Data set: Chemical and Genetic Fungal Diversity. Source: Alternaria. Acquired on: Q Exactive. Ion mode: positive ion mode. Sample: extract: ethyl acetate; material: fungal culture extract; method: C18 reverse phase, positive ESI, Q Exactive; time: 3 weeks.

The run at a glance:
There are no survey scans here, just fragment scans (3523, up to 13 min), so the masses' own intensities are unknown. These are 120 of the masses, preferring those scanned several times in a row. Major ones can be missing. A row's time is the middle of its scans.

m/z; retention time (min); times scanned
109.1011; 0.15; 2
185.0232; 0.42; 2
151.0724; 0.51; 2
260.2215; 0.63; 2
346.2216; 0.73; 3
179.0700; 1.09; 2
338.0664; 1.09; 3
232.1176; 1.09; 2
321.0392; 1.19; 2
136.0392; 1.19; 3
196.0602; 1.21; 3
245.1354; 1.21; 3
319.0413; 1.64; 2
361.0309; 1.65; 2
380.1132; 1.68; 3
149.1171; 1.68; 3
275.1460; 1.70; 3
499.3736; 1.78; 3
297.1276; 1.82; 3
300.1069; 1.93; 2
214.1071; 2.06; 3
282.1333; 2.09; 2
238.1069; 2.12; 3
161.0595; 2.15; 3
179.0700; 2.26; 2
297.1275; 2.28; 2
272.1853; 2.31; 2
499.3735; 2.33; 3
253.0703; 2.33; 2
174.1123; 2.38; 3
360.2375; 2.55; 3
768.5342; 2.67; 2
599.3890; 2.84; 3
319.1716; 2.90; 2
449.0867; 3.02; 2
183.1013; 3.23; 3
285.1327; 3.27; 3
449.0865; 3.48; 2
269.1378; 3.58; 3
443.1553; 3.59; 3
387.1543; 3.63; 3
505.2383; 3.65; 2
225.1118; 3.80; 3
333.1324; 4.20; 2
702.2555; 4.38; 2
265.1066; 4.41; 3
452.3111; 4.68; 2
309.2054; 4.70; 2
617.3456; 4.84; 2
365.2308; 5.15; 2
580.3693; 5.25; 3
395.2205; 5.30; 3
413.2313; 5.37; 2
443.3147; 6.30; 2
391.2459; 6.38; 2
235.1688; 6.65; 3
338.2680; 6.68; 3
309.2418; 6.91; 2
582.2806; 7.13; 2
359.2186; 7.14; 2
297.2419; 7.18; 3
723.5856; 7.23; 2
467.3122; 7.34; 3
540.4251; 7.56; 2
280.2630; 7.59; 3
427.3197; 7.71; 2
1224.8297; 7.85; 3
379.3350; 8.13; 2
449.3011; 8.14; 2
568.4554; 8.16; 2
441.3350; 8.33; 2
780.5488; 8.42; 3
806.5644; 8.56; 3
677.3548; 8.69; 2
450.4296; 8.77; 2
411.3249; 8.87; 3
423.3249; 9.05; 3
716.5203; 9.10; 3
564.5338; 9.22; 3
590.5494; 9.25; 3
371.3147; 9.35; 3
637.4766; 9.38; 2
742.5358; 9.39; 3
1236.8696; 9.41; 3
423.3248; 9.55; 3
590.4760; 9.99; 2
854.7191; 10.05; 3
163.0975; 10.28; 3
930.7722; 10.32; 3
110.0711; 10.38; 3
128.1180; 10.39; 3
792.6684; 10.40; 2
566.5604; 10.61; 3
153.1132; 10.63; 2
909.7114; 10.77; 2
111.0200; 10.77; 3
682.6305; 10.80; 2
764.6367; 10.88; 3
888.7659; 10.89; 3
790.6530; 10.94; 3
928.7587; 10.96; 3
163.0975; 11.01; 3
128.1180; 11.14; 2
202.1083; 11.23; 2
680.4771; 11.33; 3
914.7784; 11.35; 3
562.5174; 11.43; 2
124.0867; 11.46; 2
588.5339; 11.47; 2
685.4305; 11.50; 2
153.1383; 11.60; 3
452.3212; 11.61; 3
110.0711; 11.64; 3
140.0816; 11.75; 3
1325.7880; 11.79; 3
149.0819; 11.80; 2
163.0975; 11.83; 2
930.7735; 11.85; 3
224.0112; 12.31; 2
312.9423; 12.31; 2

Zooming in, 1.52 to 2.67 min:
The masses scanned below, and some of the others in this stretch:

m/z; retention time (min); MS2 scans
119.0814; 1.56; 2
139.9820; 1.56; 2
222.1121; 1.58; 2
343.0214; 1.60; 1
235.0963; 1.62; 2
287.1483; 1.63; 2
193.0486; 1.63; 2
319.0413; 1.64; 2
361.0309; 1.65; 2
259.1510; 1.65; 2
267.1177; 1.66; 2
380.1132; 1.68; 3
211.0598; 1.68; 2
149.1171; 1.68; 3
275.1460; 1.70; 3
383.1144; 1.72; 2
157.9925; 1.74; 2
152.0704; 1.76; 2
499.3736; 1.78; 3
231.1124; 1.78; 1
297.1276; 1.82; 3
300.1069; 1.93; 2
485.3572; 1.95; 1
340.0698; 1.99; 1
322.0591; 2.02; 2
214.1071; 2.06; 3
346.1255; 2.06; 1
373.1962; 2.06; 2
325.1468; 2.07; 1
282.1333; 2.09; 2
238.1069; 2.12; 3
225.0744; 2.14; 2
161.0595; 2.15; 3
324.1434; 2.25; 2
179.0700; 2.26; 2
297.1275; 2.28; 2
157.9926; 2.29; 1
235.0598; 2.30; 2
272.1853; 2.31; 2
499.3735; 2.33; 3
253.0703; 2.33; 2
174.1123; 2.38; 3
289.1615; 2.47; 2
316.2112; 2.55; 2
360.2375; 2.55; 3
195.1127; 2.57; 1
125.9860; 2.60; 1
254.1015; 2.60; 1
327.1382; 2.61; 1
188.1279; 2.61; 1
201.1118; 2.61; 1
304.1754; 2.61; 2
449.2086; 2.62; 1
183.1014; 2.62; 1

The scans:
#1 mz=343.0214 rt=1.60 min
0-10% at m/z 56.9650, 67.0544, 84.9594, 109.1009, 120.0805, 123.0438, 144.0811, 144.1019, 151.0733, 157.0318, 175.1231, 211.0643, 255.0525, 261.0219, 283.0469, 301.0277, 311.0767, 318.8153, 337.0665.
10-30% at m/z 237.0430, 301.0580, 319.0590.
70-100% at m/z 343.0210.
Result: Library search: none. No formula scored well. Low-mass fragments fit 123.0438 C7H7O2+, 120.0805 C8H10N+, 109.1009 C8H13+, 67.0544 C5H7+.

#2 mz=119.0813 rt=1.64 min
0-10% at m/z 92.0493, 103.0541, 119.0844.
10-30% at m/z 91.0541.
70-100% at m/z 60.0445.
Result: The ion is C4H11N2O2+.
Peaks:
60.0445: C2H6NO+ (C2H5NO lost)

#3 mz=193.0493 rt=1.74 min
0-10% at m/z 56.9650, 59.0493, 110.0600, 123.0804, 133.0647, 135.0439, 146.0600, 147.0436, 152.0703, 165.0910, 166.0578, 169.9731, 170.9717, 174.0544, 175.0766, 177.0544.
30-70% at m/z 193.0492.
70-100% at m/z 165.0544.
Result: The ion is C10H9O4+.
Peaks:
193.0492: C10H9O4+ precursor
165.0544: C9H9O3+ (CO lost)
147.0436: C9H7O2+ (CH2O2 lost)

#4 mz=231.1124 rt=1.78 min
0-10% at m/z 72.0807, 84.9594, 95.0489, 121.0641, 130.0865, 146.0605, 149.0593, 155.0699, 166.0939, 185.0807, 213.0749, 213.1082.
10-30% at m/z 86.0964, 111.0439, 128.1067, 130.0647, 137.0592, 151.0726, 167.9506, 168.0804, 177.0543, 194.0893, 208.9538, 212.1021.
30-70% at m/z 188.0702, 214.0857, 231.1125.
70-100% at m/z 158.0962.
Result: Tentatively Tetrahydroharman-3-carboxylic acid, CC1NC(C(=O)O)Cc2c1[nH]c1ccccc21 or a related isomer (C13H14N2O2, [M+H]+).
Peaks:
231.1125: C13H15N2O2+ precursor
214.0857: C13H12NO2+ (NH3 lost)
188.0702: C11H10NO2+ (C2H5N lost)
168.0804: C12H10N+ (CH5NO2 lost)
158.0962: C11H12N+ (C2H3NO2 lost)
149.0593: C9H9O2+ (C4H6N2 lost)
146.0605: C9H8NO+ (C4H7NO lost)
137.0592: C8H9O2+ (C5H6N2 lost)
130.0647: C9H8N+
121.0641: C8H9O+
111.0439: C6H7O2+
95.0489: C6H7O+
Candidates for C13H14N2O2 [M+H]+, with the chance of each:
Tetrahydroharman-3-carboxylic acid, CC1NC(C(=O)O)Cc2c1[nH]c1ccccc21: 0.32
something else: 0.68

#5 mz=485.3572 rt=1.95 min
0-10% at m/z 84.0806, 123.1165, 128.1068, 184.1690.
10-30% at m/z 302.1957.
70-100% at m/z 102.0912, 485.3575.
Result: [M+H]+ of C26H48N2O6, probably CC1(C)CC(OC(=O)CCC(=O)OC2CC(C)(C)N(CCO)C(C)(C)C2)CC(C)(C)N1CCO. Class: Piperidines.
Peaks:
485.3575: C26H49N2O6+ precursor
302.1957: C15H28NO5+ from *OC(=O)CCC(=O)OC1CC(C)(C)N(CCO)C(C)(C)C1
184.1690: C11H22NO+ from *C1CC(C)(C)N(CCO)C(C)(C)C1
128.1068: C7H14NO+
123.1165: C9H15+
102.0912: C5H12NO+
84.0806: C5H10N+ tetrahydropyridinium (piperidine type)
Candidates for C26H48N2O6 [M+H]+, with the chance of each:
CC1(C)CC(OC(=O)CCC(=O)OC2CC(C)(C)N(CCO)C(C)(C)C2)CC(C)(C)N1CCO: 0.72
CCON1C(C)(C)CC(OC(=O)CCC(=O)OC2CC(C)(C)N(OCC)C(C)(C)C2)CC1(C)C: 0.04
something else: 0.24

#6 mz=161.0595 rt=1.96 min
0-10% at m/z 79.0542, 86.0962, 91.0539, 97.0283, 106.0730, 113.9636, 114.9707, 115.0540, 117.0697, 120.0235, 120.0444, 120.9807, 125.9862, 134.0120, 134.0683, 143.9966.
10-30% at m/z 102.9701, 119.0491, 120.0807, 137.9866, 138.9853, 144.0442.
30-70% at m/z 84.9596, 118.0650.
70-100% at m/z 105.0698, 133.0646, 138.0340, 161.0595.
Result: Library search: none. No formula scored well. Losses from the precursor: CO to 133.0646, C2H2O to 119.0491, CH2O2 to 115.0540. Low-mass fragments fit 115.0540 C9H7+, 105.0698 C8H9+, 91.0539 C7H7+, 86.0962 C5H12N+, 79.0542 C6H7+.

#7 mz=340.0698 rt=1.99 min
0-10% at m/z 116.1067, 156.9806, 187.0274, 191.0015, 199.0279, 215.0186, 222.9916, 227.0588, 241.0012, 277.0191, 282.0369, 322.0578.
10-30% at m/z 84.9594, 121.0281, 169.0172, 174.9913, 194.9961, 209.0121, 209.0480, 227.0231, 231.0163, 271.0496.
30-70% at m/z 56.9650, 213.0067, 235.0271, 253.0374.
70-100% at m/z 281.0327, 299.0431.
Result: Reads as calcium adduct ion (CaC13H18NO7+).

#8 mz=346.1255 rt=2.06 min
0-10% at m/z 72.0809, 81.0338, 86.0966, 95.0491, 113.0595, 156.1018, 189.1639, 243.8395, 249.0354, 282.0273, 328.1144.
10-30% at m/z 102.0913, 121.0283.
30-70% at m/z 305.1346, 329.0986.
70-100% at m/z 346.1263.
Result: Tentative composition C16H21NNaO6+.
Peaks:
346.1263: C16H21NNaO6+ precursor
329.0986: C16H18NaO6+ (NH3 lost)
328.1144: C16H19NNaO5+ (H2O lost)
189.1639: C14H21+
156.1018: C8H14NO2+
121.0283: C7H5O2+
113.0595: C6H9O2+
102.0913: C5H12NO+
95.0491: C6H7O+
86.0966: C5H12N+
81.0338: C5H5O+
72.0809: C4H10N+
Candidates for C16H21NO6 [M+Na]+, with the chance of each:
COc1ccc(OC)c(CCC(N)(C(=O)O)C2CC2C(=O)O)c1: 0.05
COc1cc(CCC(N)(C(=O)O)C2CC2C(=O)O)cc(OC)c1: 0.04
COc1cccc(CCC(N)(C(=O)O)C2CC2C(=O)O)c1OC: 0.03
something else: 0.88

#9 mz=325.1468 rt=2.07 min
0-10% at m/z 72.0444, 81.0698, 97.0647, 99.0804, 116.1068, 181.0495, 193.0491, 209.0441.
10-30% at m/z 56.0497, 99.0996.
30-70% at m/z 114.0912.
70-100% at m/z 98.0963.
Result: The ion is C16H22NO6+. The selected precursor is its M+1 isotope peak.

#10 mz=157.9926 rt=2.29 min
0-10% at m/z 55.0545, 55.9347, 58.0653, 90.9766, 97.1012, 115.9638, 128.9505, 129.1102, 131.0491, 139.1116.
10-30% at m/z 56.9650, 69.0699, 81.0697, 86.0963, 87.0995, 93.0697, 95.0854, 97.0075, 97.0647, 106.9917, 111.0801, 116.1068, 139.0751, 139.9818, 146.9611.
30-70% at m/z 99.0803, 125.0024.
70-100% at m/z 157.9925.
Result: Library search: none. No formula scored well. Losses from the precursor: H2O to 139.9818.

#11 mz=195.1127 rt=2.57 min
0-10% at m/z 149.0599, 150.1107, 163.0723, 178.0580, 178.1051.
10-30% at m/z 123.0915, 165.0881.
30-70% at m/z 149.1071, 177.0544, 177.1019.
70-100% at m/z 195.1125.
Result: The ion is C10H15N2O2+.
Peaks:
195.1125: C10H15N2O2+ precursor
177.1019: C10H13N2O+ (H2O lost)
149.1071: C9H13N2+ (CH2O2 lost)
149.0599: C9H9O2+ (CH6N2 lost)
123.0915: C7H11N2+ (C3H4O2 lost)
Candidates for C10H14N2O2 [M+H]+, with the chance of each:
3-ethyl-4-(1H-imidazol-5-ylmethyl)oxolan-2-one, CCC1C(=O)OCC1Cc1cnc[nH]1: 0.11
Laccarin, CC(O)=C1C(O)=NC2C1=NCCC2C: 0.07
3-(4,5,6,7-tetrahydro-1H-benzimidazol-2-yl)propanoic acid, O=C(O)CCc1nc2c([nH]1)CCCC2: 0.04
something else: 0.78

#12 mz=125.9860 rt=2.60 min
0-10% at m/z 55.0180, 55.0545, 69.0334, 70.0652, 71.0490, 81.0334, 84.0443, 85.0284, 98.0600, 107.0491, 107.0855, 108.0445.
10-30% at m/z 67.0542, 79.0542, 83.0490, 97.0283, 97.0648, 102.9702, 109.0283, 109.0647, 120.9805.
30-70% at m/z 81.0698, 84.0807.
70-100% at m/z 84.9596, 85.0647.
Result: Reads as calcium adduct ion (CaC3H4NO2+).

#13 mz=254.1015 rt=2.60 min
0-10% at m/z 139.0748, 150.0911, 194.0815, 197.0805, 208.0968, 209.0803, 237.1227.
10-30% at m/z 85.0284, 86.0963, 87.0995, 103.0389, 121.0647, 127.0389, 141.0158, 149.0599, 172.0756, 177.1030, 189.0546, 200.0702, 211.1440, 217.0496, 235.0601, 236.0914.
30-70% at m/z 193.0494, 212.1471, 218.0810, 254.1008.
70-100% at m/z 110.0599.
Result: Tentative composition C12H16NO5+.
Peaks:
254.1008: C12H16NO5+ precursor
236.0914: C12H14NO4+ (H2O lost)
218.0810: C12H12NO3+ (2 H2O lost)
209.0803: C11H13O4+ (CH3NO lost)
208.0968: C11H14NO3+ (CH2O2 lost)
200.0702: C12H10NO2+ (3 H2O lost)
197.0805: C10H13O4+ (C2H3NO lost)
194.0815: C10H12NO3+ (C2H4O2 lost)
193.0494: C10H9O4+ (C2H7NO lost)
189.0546: C11H9O3+
172.0756: C11H10NO+
150.0911: C9H12NO+
149.0599: C9H9O2+
139.0748: C8H11O2+
127.0389: C6H7O3+
121.0647: C8H9O+
110.0599: C6H8NO+
103.0389: C4H7O3+
86.0963: C5H12N+
85.0284: C4H5O2+

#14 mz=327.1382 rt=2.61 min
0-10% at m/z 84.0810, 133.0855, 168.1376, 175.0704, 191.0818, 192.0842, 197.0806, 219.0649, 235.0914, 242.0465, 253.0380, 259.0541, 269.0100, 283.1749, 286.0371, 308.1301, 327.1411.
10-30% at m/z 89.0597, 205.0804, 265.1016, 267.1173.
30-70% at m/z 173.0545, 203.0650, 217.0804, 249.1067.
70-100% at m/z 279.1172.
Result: Tentative composition C10H20N6NaO5+.
Peaks:
327.1411: C10H20N6NaO5+ precursor
279.1172: C9H16N6NaO3+ (CH4O2 lost)
267.1173: C8H16N6NaO3+ (C2H4O2 lost)
265.1016: C8H14N6NaO3+ (C2H6O2 lost)
249.1067: C8H14N6NaO2+ (C2H6O3 lost)
235.0914: C7H12N6NaO2+ (C3H8O3 lost)
205.0804: C6H10N6NaO+
133.0855: C6H13O3+
89.0597: C4H9O2+

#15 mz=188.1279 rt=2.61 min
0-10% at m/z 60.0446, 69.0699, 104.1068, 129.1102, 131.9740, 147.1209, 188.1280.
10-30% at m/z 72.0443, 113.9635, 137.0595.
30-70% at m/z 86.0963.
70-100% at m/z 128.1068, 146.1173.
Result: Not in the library, but it fragments like N-(5-acetamidopentyl)acetamide (CC(=O)NCCCCCNC(C)=O) offset by +0.9840 = +O -HN. So [M+H]+ of C9H17NO3. Most simply NH replaced by O (such as amide to acid), position undetermined. Treat the relationship as a lead only.
Peaks:
188.1280: C9H18NO3+ precursor
146.1173: C7H16NO2+ (C2H2O lost)
128.1068: C7H14NO+ (C2H4O2 lost)
104.1068: C5H14NO+ (C4H4O2 lost)
86.0963: C5H12N+
72.0443: C3H6NO+
69.0699: C5H9+
60.0446: C2H6NO+

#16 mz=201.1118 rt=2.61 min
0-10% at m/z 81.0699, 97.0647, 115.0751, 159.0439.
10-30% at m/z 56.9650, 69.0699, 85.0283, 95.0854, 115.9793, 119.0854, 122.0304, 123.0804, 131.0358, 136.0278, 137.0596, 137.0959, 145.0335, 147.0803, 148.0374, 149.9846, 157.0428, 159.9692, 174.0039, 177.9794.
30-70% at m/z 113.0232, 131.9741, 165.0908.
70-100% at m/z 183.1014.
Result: The ion is C10H17O4+.
Peaks:
183.1014: C10H15O3+ (H2O lost)
165.0908: C10H13O2+ (2 H2O lost)
147.0803: C10H11O+ (3 H2O lost)
137.0959: C9H13O+ (CH2O2 + H2O lost)
137.0596: C8H9O2+
123.0804: C8H11O+ (C2H6O3 lost)
119.0854: C9H11+
115.0751: C6H11O2+ (C4H6O2 lost)
113.0232: C5H5O3+ (C5H12O lost)
97.0647: C6H9O+
95.0854: C7H11+
85.0283: C4H5O2+
81.0699: C6H9+
69.0699: C5H9+

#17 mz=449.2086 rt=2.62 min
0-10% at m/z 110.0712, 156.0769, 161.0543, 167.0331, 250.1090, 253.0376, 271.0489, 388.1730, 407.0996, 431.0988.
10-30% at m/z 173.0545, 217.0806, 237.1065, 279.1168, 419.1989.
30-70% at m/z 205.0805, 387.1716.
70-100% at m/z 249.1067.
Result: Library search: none. No formula scored well. Losses from the precursor: CH2O to 419.1989. Low-mass fragments fit 110.0712 C5H8N3+.

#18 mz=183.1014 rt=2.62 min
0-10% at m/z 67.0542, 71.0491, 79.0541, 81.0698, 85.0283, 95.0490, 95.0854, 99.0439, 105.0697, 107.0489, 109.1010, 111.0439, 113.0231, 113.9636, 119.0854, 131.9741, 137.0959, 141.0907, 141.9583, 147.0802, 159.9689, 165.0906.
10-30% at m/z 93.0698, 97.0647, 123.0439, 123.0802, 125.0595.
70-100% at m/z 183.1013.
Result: The ion is C10H15O3+.
Peaks:
183.1013: C10H15O3+ precursor
165.0906: C10H13O2+ (H2O lost)
147.0802: C10H11O+ (2 H2O lost)
141.0907: C8H13O2+ (C2H2O lost)
137.0959: C9H13O+ (CH2O2 lost)
125.0595: C7H9O2+ (C3H6O lost)
123.0802: C8H11O+ (C2H4O2 lost)
123.0439: C7H7O2+ (C3H8O lost)
119.0854: C9H11+ (CH2O2 + H2O lost)
113.0231: C5H5O3+ (C5H10 lost)
111.0439: C6H7O2+ (C4H8O lost)
109.1010: C8H13+ (C2H2O3 lost)
107.0489: C7H7O+ (C3H8O2 lost)
105.0697: C8H9+ (C2H6O3 lost)
99.0439: C5H7O2+ (C5H8O lost)
97.0647: C6H9O+ (C4H6O2 lost)
95.0854: C7H11+ (C3H4O3 lost)
95.0490: C6H7O+ (C4H8O2 lost)
93.0698: C7H9+ (C3H6O3 lost)
85.0283: C4H5O2+ (C6H10O lost)
81.0698: C6H9+
79.0541: C6H7+
71.0491: C4H7O+
67.0542: C5H7+

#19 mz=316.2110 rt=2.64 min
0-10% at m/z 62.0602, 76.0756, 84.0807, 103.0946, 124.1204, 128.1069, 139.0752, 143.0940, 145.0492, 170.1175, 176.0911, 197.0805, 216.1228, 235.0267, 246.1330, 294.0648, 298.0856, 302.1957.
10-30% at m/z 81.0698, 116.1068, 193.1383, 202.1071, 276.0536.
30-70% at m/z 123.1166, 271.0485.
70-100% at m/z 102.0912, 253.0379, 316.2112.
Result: Tentative composition C16H30NO5+.

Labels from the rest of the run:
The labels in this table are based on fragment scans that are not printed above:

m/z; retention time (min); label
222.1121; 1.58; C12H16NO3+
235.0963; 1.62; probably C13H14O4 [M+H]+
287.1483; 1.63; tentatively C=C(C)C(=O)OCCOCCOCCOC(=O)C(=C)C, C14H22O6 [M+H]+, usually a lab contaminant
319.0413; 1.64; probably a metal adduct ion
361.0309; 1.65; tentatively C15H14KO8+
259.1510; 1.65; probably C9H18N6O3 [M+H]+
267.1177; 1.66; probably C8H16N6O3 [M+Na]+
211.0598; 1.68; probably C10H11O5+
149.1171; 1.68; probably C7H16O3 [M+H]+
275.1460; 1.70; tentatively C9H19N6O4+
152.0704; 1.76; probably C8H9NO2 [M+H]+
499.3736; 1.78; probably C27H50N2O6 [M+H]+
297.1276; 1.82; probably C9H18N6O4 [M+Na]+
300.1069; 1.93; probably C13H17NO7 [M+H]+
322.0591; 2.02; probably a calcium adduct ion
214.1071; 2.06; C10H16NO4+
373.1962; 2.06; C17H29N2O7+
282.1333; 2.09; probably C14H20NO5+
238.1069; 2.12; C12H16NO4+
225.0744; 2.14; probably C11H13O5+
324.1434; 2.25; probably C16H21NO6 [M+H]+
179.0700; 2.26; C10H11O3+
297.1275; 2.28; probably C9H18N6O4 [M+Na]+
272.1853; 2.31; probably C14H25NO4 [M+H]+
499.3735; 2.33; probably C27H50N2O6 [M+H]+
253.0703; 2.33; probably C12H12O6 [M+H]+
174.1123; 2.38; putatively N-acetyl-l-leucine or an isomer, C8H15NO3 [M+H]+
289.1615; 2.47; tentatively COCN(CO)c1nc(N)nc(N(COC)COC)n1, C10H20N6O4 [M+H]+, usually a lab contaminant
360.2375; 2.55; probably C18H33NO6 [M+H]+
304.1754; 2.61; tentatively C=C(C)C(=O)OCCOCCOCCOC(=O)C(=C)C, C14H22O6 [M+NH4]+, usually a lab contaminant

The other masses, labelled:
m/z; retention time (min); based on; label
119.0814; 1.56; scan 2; C4H11N2O2+
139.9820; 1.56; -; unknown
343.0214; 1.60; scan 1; unknown
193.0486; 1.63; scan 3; C10H9O4+
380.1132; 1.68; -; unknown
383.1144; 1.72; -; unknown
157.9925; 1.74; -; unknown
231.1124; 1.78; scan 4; tentatively Tetrahydroharman-3-carboxylic acid or an isomer, C13H14N2O2 [M+H]+
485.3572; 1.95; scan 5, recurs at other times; likely CC1(C)CC(OC(=O)CCC(=O)OC2CC(C)(C)N(CCO)C(C)(C)C2)CC(C)(C)N1CCO, C26H48N2O6 [M+H]+, usually a lab contaminant (perhaps background, or a peak's tail)
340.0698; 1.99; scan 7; probably a calcium adduct ion
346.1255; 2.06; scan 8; tentatively C16H21NNaO6+
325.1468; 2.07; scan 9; perhaps an isotope peak of C16H22NO6+
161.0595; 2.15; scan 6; unknown
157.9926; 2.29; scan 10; unknown
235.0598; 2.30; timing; probably [M+H-H2O]+ of the molecule that gives 253.0703 (C12H12O6)
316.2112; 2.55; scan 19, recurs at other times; tentatively C16H30NO5+ (perhaps background, or a peak's tail)
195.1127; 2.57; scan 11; C10H15N2O2+
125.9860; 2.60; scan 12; probably a calcium adduct ion
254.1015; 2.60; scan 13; tentatively C12H16NO5+
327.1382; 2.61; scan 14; tentatively C10H20N6NaO5+
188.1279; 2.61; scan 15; probably C9H17NO3 [M+H]+
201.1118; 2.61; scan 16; C10H17O4+
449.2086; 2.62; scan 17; unknown
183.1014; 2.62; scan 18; C10H15O3+

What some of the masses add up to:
- At 2.33 min, 2 masses probably come from one molecule, C12H12O6: 253.0703 [M+H]+ and 235.0598 [M+H-H2O]+.